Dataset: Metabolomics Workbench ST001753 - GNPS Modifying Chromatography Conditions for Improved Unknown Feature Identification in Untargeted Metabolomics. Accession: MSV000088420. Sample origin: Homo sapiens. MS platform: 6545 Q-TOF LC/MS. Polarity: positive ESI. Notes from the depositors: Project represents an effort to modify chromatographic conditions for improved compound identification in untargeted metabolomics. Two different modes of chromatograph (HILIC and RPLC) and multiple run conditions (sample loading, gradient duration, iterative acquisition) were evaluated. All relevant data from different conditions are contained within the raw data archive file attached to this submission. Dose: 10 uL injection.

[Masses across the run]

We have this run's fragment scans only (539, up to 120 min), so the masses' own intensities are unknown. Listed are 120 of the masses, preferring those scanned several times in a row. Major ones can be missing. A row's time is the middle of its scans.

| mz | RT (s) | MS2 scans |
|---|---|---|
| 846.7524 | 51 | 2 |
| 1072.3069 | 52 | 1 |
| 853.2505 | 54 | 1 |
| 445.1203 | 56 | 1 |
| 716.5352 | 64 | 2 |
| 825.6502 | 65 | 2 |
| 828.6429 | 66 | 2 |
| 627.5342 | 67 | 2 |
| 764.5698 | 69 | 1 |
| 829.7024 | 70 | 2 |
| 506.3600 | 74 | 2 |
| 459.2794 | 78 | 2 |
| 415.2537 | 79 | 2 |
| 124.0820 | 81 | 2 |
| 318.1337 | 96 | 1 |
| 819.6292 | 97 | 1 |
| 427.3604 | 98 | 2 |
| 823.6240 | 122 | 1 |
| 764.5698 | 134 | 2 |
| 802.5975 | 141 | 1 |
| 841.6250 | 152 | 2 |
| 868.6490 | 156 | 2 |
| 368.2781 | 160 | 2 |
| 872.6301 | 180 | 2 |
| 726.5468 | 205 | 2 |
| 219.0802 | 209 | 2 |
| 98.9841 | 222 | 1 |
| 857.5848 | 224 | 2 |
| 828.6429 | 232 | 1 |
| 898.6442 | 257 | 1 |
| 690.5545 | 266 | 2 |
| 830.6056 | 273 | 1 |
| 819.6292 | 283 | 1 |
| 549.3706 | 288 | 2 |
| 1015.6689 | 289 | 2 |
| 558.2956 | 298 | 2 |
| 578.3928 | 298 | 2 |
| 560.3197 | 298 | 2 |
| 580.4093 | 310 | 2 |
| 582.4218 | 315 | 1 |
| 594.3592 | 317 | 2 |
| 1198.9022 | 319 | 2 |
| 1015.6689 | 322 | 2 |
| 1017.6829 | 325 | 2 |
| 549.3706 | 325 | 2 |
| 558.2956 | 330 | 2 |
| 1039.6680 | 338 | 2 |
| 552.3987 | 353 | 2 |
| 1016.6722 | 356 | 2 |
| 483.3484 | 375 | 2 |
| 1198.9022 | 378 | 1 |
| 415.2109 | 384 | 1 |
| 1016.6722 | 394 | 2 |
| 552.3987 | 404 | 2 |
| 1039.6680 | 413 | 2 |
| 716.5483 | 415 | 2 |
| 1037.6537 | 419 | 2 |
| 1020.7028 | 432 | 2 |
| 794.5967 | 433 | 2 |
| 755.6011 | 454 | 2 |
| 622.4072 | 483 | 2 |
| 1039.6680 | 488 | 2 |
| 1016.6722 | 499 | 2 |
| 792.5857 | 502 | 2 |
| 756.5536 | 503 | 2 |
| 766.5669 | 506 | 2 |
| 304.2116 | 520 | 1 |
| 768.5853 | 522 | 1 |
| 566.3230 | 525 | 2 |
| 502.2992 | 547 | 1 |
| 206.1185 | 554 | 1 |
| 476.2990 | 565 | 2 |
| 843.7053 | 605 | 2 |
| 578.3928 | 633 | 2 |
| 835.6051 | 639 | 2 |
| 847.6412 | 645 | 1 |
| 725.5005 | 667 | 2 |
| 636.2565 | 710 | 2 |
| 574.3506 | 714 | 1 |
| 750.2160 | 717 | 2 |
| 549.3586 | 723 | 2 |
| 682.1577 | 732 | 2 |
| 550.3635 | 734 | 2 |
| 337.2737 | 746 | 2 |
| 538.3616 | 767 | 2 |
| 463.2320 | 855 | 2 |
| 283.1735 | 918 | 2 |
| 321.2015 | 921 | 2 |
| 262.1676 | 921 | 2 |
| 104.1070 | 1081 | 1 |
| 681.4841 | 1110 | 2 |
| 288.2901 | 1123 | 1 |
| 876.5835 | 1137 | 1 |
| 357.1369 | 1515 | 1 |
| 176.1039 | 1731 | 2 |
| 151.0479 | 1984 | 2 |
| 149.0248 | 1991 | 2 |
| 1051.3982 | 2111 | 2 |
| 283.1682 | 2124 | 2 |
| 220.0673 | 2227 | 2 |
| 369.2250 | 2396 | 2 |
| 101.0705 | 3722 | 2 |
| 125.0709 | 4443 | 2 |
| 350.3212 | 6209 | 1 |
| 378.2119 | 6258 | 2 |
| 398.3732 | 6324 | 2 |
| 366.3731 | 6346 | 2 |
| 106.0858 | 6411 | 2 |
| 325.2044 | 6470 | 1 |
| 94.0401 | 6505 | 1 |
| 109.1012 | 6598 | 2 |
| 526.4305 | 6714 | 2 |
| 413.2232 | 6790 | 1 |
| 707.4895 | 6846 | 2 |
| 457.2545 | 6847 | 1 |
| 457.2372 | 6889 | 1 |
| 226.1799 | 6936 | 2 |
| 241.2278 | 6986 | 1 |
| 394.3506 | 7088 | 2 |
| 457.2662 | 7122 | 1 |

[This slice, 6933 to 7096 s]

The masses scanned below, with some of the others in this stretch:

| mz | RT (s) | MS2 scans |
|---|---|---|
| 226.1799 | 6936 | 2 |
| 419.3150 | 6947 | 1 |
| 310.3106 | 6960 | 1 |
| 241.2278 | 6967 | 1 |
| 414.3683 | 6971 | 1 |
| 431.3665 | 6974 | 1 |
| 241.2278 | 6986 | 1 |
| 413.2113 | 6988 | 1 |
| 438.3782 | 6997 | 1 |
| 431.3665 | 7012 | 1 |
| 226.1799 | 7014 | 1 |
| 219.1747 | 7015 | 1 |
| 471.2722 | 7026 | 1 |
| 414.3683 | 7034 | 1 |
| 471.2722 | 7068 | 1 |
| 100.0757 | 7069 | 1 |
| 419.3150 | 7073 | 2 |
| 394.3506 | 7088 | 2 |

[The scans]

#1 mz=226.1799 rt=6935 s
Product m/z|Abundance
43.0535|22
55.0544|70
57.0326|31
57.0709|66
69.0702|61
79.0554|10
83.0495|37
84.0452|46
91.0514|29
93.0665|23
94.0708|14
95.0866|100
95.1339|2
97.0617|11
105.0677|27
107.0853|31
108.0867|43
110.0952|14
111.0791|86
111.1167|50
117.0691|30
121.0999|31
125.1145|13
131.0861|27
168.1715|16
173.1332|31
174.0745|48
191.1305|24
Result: Ion C13H24NO2+, likely [M+H]+ of C13H23NO2; structure open.
Peak assignments:
- 173.1332: C13H17+
- 131.0861: C10H11+
- 121.0999: C9H13+
- 117.0691: C9H9+
- 111.1167: C8H15+
- 110.0952: C7H12N+
- 107.0853: C8H11+
- 95.0866: C7H11+
- 84.0452: C4H6NO+
- 83.0495: C5H7O+
- 69.0702: C5H9+
- 57.0709: C4H9+
- 57.0326: C3H5O+
- 55.0544: C4H7+
- 43.0535: C3H7+

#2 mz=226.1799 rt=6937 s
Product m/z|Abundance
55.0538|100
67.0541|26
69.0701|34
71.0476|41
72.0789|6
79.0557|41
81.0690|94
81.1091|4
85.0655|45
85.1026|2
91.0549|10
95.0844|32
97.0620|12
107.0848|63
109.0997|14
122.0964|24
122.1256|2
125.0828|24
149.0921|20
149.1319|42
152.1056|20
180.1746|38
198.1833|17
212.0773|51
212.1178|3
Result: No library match. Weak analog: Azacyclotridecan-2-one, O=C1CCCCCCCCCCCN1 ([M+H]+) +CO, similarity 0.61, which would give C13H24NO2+. Tentative formulas, best first: C13H24NO2+, score 0.85. Top candidate: [M+H]+ of C13H23NO2. If C13H24NO2+: peaks explained: 180.1746 C12H22N+, 152.1056 C9H14NO+, 149.1319 C11H17+, 122.0964 C8H12N+, 107.0848 C8H11+, 95.0844 C7H11+, 91.0549 C7H7+, 85.0655 C5H9O+, 81.0690 C6H9+, 69.0701 C5H9+, 67.0541 C5H7+, 55.0538 C4H7+. Mass differences fit CH2O2 to 180.1746.

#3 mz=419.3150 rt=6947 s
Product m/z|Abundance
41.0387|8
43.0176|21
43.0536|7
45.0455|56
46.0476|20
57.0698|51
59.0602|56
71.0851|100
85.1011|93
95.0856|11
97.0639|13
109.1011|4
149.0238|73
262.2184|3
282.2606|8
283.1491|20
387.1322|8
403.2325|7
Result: [M+H]+ of C26H42O4; a weak lead is Diisononyl phthalate, CC(C)CCCCCCOC(=O)c1ccccc1C(=O)OCCCCCCC(C)C or something close to it. A better scan would help confirm this.
Peak assignments:
- 149.0238: C8H5O3+
- 109.1011: C8H13+
- 97.0639: C6H9O+
- 95.0856: C7H11+
- 85.1011: C6H13+
- 71.0851: C5H11+
- 57.0698: C4H9+
- 43.0536: C3H7+
- 43.0176: C2H3O+
- 41.0387: C3H5+

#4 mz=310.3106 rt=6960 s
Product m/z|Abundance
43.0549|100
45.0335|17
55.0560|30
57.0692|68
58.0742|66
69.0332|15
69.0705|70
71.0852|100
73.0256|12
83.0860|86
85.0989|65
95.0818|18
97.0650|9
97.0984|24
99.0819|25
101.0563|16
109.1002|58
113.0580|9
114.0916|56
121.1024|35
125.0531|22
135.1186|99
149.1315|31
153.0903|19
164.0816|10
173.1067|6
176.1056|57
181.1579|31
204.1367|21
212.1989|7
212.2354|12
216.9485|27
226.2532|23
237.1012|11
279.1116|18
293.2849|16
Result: Tentatively the lipid FA 20:1 amide (C20H39NO, [M+H]+).
Peak assignments:
- 293.2849: C20H37O+
- 226.2532: C15H32N+
- 212.2354: C14H30N+
- 181.1579: C12H21O+
- 149.1315: C11H17+
- 114.0916: C6H12NO+
- 109.1002: C8H13+
- 97.0650: C6H9O+
- 83.0860: C6H11+
- 71.0852: C5H11+
- 69.0705: C5H9+
- 69.0332: C4H5O+
- 57.0692: C4H9+
- 45.0335: C2H5O+
- 43.0549: C3H7+

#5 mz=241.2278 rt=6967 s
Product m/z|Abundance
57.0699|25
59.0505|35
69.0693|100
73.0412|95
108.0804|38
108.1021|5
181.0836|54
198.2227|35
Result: Ion C14H29N2O+, likely [M+H]+ of C14H28N2O; structure open.
Peak assignments:
- 198.2227: C13H28N+
- 108.0804: C7H10N+
- 69.0693: C5H9+
- 57.0699: C4H9+

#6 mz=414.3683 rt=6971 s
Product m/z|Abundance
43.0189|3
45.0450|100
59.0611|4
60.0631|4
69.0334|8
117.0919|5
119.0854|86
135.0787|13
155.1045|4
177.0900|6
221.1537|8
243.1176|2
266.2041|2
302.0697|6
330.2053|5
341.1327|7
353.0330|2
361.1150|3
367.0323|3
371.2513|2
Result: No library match. Tentative formulas, best first: C23H48N3O3+, score 0.42. Low-mass fragments fit 119.0854 C9H11+.

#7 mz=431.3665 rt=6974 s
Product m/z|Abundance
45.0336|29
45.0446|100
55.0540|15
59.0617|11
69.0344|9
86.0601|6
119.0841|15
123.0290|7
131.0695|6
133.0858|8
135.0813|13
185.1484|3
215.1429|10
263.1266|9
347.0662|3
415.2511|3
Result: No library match. Tentative formulas, best first: C27H47N2O2+, score 0.09. Low-mass fragments fit 135.0813 C9H11O+, 86.0601 C4H8NO+, 69.0344 C4H5O+, 55.0540 C4H7+, 45.0336 C2H5O+.

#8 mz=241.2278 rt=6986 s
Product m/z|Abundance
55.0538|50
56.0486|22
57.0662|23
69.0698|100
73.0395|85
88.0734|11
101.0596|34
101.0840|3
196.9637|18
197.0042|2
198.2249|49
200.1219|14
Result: Ion formula probably C14H29N2O+. The call may need more than this one scan.
Peak assignments:
- 73.0395: C2H5N2O+
- 69.0698: C5H9+
- 56.0486: C3H6N+
- 55.0538: C4H7+

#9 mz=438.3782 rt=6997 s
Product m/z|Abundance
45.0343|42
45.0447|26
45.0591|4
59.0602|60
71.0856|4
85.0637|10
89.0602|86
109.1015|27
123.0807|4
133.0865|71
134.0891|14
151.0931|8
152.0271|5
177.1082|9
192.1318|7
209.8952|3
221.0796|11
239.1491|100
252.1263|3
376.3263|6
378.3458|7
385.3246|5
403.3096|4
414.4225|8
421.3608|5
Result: [M+NH4]+ of C23H48O6; a weak lead is 2-[2-[2-[2-(2-tridecoxyethoxy)ethoxy]ethoxy]ethoxy]ethanol, CCCCCCCCCCCCCOCCOCCOCCOCCOCCO or something close to it. Likely class: Organooxygen compounds.
Structure candidates for C23H48O6 [M+NH4]+, most likely first:
- 2-[2-[2-[2-(2-tridecoxyethoxy)ethoxy]ethoxy]ethoxy]ethanol, CCCCCCCCCCCCCOCCOCCOCCOCCOCCO 0.18
- CCCCCCCCCCCC(C)OCCOCCOCCOCCOCCO (in silico) 0.05
- other 0.77
Peak assignments:
- 239.1491: C10H23O6+
- 109.1015: C8H13+
- 85.0637: C5H9O+
- 45.0343: C2H5O+

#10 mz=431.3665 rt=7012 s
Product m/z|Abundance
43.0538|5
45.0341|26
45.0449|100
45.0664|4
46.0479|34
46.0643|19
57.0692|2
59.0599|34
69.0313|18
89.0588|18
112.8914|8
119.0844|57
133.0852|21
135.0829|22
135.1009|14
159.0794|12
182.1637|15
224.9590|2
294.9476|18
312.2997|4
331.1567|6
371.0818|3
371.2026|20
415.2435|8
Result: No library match. No formula scored well. Low-mass fragments fit 135.1009 C6H15O3+, 89.0588 C4H9O2+, 59.0599 C2H7N2+, 46.0643 C2H8N+, 45.0341 C2H5O+, 43.0538 C3H7+.

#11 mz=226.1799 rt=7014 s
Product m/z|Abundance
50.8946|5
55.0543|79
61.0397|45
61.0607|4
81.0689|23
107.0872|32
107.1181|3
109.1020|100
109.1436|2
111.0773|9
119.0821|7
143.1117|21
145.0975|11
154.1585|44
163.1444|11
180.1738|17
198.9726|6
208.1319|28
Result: Ion C13H24NO2+, likely [M+H]+ of C13H23NO2; structure open.
Peak assignments:
- 180.1738: C12H22N+
- 154.1585: C10H20N+
- 109.1020: C8H13+
- 81.0689: C6H9+
- 55.0543: C4H7+

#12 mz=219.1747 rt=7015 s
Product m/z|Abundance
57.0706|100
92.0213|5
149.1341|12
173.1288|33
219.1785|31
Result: Ion C15H23O+, likely [M+H]+ of C15H22O; structure open.
Peak assignments:
- 57.0706: C4H9+

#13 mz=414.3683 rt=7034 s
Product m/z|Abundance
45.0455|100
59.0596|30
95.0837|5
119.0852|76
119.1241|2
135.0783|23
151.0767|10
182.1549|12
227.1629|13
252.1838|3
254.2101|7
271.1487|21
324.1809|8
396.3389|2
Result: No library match. Tentative formulas, best first: C23H48N3O3+, score 0.51. Top candidate: [M+H]+ of C23H47N3O3. If C23H48N3O3+: assigned ions: 254.2101 C15H28NO2+, 227.1629 C13H23O3+, 182.1549 C11H20NO+, 119.0852 C9H11+, 59.0596 C2H7N2+.

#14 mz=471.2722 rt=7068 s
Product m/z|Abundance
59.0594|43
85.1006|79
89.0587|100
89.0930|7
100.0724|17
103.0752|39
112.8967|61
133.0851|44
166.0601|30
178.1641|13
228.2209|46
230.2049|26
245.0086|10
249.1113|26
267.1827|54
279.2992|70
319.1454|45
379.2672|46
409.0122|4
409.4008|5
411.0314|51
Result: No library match. No formula scored well. Low-mass fragments fit 89.0587 C4H9O2+, 85.1006 C6H13+, 59.0594 C2H7N2+.

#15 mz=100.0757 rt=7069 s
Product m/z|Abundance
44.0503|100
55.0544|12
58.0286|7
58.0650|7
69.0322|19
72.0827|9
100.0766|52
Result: Ion C5H10NO+, likely [M+H]+ of C5H9NO; structure open.
Peak assignments:
- 100.0766: precursor
- 58.0650: C3H8N+
- 58.0286: C2H4NO+
- 55.0544: C4H7+
- 44.0503: C2H6N+

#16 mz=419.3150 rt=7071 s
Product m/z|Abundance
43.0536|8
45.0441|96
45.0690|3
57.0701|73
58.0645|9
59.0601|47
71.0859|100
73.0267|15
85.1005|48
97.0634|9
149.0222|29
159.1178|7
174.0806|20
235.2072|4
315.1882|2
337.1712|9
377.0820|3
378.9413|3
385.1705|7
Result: Ion C26H43O4+, likely [M+H]+ of C26H42O4; structure open. Likely class: Benzene and substituted derivatives. A better scan would help confirm this.
Structure candidates for C26H42O4 [M+H]+, most likely first:
- Maxacalcitol, C=C1C(=CC=C2CCCC3(C)C2CCC3C(C)OCCC(C)(C)O)CC(O)CC1O 0.25
- Diisononyl phthalate, CC(C)CCCCCCOC(=O)c1ccccc1C(=O)OCCCCCCC(C)C 0.15
- Bis(3,5,5-trimethylhexyl) phthalate, CC(CCOC(=O)c1ccccc1C(=O)OCCC(C)CC(C)(C)C)CC(C)(C)C 0.06
- Octyl decyl phthalate, CCCCCCCCCCOC(=O)c1ccccc1C(=O)OCCCCCCCC 0.03
- CC(C)CCCCCCCOC(=O)c1ccccc1C(=O)OCCCCCC(C)C 0.03
- other 0.48
Peak assignments:
- 159.1178: C12H15+
- 149.0222: C8H5O3+
- 85.1005: C6H13+
- 71.0859: C5H11+
- 57.0701: C4H9+
- 43.0536: C3H7+

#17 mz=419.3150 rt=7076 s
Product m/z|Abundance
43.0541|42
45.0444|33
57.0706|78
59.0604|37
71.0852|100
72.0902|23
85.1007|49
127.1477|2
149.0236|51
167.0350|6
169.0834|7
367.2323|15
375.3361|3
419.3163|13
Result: C26H42O4, [M+H]+: Bis(3,5,5-trimethylhexyl) phthalate or an isomer (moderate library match). CC(CCOC(=O)c1ccccc1C(=O)OCCC(C)CC(C)(C)C)CC(C)(C)C.
Peak assignments:
- 419.3163: precursor
- 149.0236: C8H5O3+
- 127.1477: C9H19+
- 85.1007: C6H13+
- 71.0852: C5H11+
- 57.0706: C4H9+
- 43.0541: C3H7+

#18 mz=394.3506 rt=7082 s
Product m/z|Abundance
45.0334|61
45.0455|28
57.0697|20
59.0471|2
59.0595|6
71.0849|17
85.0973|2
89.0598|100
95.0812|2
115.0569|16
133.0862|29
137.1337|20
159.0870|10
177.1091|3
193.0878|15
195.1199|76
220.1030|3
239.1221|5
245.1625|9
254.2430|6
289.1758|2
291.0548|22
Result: Ion C21H48NO5+, likely [M+NH4]+ of C21H44O5; structure open. Likely class: Organooxygen compounds. A better scan would help confirm this.
Structure candidates for C21H44O5 [M+NH4]+, most likely first:
- 2-[2-[2-(2-tridecoxyethoxy)ethoxy]ethoxy]ethanol, CCCCCCCCCCCCCOCCOCCOCCOCCO 0.12
- 2-[2-[2-(2-tridecan-7-yloxyethoxy)ethoxy]ethoxy]ethanol, CCCCCCC(CCCCCC)OCCOCCOCCOCCO 0.06
- CCCCCCCCCCCC(C)OCCOCCOCCOCCO (in silico) 0.04
- other 0.78
Peak assignments:
- 71.0849: C5H11+
- 57.0697: C4H9+
- 45.0334: C2H5O+

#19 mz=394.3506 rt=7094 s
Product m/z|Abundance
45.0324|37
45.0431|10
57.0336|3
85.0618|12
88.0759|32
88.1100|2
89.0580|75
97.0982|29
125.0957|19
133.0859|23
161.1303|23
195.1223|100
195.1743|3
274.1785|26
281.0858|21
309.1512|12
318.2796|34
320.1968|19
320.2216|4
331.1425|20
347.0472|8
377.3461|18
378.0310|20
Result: Ion formula C21H48NO5+; adduct and structure open. A better scan would help confirm this. Much of the strong signal is not assigned to this ion.

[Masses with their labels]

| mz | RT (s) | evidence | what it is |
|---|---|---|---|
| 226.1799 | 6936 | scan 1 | probably C13H23NO2 [M+H]+ |
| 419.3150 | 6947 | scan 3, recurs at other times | tentatively Diisononyl phthalate or an isomer, C26H42O4 [M+H]+, usually a lab contaminant (perhaps background, or a peak's tail) |
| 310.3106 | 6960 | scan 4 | tentatively FA 20:1 amide, C20H39NO [M+H]+ |
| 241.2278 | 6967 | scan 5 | probably C14H28N2O [M+H]+ |
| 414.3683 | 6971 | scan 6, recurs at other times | unknown (perhaps background, or a peak's tail) |
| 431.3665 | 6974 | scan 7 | unknown |
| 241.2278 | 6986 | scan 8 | tentatively C14H29N2O+ |
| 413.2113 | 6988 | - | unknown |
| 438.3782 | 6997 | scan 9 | tentatively 2-[2-[2-[2-(2-tridecoxyethoxy)ethoxy]ethoxy]ethoxy]ethanol or an isomer, C23H48O6 [M+NH4]+, usually a lab contaminant |
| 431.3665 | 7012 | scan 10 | unknown |
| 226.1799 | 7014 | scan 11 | probably C13H23NO2 [M+H]+ |
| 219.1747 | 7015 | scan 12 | probably C15H22O [M+H]+ |
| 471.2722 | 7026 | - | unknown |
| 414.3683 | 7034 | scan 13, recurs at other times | unknown (perhaps background, or a peak's tail) |
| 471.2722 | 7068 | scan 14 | unknown |
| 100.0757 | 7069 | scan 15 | probably C5H9NO [M+H]+ |
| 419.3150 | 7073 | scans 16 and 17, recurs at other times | tentatively Bis(3,5,5-trimethylhexyl) phthalate or an isomer, C26H42O4 [M+H]+, usually a lab contaminant (perhaps background, or a peak's tail) |
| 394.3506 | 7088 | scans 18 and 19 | probably C21H44O5 [M+NH4]+ |